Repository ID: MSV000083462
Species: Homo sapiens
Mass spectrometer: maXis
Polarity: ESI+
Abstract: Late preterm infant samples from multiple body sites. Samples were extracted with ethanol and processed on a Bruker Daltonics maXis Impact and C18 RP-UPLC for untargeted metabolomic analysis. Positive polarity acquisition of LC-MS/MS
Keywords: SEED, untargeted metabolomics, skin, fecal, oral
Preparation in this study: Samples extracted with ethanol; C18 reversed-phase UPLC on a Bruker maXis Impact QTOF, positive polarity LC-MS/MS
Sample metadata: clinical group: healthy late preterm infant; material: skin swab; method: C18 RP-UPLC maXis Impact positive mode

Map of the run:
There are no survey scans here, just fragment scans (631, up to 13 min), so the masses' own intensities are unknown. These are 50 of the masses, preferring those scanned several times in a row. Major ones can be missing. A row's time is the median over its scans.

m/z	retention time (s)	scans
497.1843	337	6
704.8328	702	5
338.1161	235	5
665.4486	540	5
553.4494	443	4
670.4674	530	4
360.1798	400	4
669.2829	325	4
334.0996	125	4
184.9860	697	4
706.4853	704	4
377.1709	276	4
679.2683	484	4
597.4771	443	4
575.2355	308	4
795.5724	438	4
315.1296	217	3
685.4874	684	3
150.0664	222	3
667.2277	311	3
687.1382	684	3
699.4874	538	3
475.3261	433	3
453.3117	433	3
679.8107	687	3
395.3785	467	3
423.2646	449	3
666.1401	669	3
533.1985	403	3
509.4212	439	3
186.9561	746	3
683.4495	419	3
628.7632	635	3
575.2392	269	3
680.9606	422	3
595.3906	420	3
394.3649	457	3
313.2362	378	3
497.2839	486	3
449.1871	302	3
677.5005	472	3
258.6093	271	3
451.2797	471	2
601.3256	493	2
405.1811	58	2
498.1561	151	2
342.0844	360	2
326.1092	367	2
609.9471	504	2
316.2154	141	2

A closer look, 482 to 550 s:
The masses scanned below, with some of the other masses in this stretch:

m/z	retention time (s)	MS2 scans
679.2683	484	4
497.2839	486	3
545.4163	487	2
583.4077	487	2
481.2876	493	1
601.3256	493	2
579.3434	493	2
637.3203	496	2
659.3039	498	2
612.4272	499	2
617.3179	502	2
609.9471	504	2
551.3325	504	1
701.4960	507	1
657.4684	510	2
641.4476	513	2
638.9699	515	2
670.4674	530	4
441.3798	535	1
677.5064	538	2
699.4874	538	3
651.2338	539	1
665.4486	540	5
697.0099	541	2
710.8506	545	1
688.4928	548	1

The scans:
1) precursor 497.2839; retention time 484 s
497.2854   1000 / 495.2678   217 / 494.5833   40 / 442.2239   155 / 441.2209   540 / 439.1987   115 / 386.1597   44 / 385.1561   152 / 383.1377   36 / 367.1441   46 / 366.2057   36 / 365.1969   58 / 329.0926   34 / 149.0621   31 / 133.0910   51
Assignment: Mass differences fit C4H8 to 441.2209. C28H43NaO4P+; most likely C28H43O4P as [M+Na]+. No structure assigned. Another ion of the same compound would help confirm this. Estimated probability 0.83.

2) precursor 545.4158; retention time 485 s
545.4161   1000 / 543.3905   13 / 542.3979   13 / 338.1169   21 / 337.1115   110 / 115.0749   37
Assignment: Best ion formula, uncertain: C32H58NaO5+. Another ion of the same compound would help confirm this.

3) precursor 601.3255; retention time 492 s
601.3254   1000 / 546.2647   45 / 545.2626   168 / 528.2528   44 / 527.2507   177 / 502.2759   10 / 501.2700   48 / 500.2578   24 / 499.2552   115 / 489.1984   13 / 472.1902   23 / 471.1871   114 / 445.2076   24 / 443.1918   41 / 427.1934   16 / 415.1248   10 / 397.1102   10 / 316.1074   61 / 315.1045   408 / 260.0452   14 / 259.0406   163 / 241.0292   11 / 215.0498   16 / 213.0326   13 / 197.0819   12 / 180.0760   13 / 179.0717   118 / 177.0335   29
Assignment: Mass differences fit C4H8 to 545.2626. Candidate ion formulas, none certain: C30H49O12+, score 0.10.

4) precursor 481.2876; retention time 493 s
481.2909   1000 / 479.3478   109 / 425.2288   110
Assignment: Mass differences fit C4H8 to 425.2288. Best ion formula, uncertain: C32H37N2O2+. This scan alone may not settle the call.

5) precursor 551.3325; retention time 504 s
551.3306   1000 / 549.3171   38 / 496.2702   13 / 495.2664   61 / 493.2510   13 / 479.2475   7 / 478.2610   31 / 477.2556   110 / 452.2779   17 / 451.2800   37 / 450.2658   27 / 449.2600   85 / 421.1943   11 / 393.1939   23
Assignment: Mass differences fit C4H8 to 495.2664. Best ion formula, uncertain: C33H44FN2O4+. This scan alone may not settle the call. Estimated probability 0.71.
Candidates for C33H43FN2O4 [M+H]+, with the chance of each: Cc1nc2c(cc(C3CCC(C)(C)CC3)n2C)c(-c2cc(F)c3c(c2C)CCCO3)c1C(OC(C)(C)C)C(=O)O, p=27%; not listed, p=73%

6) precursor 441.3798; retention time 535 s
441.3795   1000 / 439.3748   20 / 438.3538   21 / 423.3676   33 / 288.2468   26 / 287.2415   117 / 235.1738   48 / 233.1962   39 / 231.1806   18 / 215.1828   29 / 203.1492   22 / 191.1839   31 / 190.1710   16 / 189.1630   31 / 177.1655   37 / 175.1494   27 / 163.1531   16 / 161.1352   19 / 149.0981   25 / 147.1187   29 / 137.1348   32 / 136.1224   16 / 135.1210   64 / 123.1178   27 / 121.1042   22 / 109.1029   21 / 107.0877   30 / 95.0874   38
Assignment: Mass differences fit H2O to 423.3676. Low-mass fragments fit 123.1178 C9H15+, 109.1029 C8H13+, 95.0874 C7H11+.

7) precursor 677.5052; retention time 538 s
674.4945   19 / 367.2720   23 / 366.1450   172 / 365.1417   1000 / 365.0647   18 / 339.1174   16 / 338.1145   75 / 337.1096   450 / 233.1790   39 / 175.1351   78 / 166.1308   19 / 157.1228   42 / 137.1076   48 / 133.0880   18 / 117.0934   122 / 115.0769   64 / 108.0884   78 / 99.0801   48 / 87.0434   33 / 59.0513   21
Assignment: Best ion formula, uncertain: C37H70N2NaO7+. This scan alone may not settle the call.

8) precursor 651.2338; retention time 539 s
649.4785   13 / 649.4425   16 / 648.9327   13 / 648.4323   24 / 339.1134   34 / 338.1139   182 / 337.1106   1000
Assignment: Candidate ion formulas, none certain: C31H39O15+, score 0.13.

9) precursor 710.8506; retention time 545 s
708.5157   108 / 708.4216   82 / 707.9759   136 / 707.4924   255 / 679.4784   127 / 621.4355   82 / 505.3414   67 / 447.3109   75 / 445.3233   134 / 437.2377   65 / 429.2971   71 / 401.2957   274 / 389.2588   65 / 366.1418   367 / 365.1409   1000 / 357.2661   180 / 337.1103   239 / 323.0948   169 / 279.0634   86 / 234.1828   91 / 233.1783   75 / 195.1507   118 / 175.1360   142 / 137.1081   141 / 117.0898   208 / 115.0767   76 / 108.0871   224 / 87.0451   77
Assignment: Low-mass fragments fit 137.1081 C8H13N2+, 87.0451 C4H7O2+.

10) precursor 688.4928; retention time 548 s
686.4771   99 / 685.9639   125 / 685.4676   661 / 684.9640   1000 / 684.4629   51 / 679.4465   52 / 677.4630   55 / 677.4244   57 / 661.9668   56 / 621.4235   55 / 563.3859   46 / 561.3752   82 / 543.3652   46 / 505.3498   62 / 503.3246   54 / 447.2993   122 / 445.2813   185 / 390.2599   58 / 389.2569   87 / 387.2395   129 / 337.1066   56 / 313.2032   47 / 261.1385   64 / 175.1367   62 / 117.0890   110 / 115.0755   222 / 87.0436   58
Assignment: Best ion formula, uncertain: C37H70NO10+. Another ion of the same compound would help confirm this. Some main peaks are unassigned, so the spectrum may be mixed.

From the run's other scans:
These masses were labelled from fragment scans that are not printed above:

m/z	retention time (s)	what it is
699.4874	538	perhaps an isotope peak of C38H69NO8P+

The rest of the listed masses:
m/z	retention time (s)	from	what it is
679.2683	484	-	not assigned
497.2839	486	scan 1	probably C28H43O4P [M+Na]+
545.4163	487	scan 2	tentatively C32H58NaO5+
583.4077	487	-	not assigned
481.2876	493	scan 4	tentatively C32H37N2O2+
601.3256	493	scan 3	not assigned
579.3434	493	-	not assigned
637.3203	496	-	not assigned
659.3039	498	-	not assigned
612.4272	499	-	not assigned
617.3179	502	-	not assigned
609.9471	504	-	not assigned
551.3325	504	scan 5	tentatively C33H44FN2O4+
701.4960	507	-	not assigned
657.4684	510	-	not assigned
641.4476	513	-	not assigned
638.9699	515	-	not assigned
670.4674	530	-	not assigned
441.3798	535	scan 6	not assigned
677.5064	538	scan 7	tentatively C37H70N2NaO7+
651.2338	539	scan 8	not assigned
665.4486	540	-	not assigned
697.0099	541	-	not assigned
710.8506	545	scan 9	not assigned
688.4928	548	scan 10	tentatively C37H70NO10+ (the spectrum may be mixed)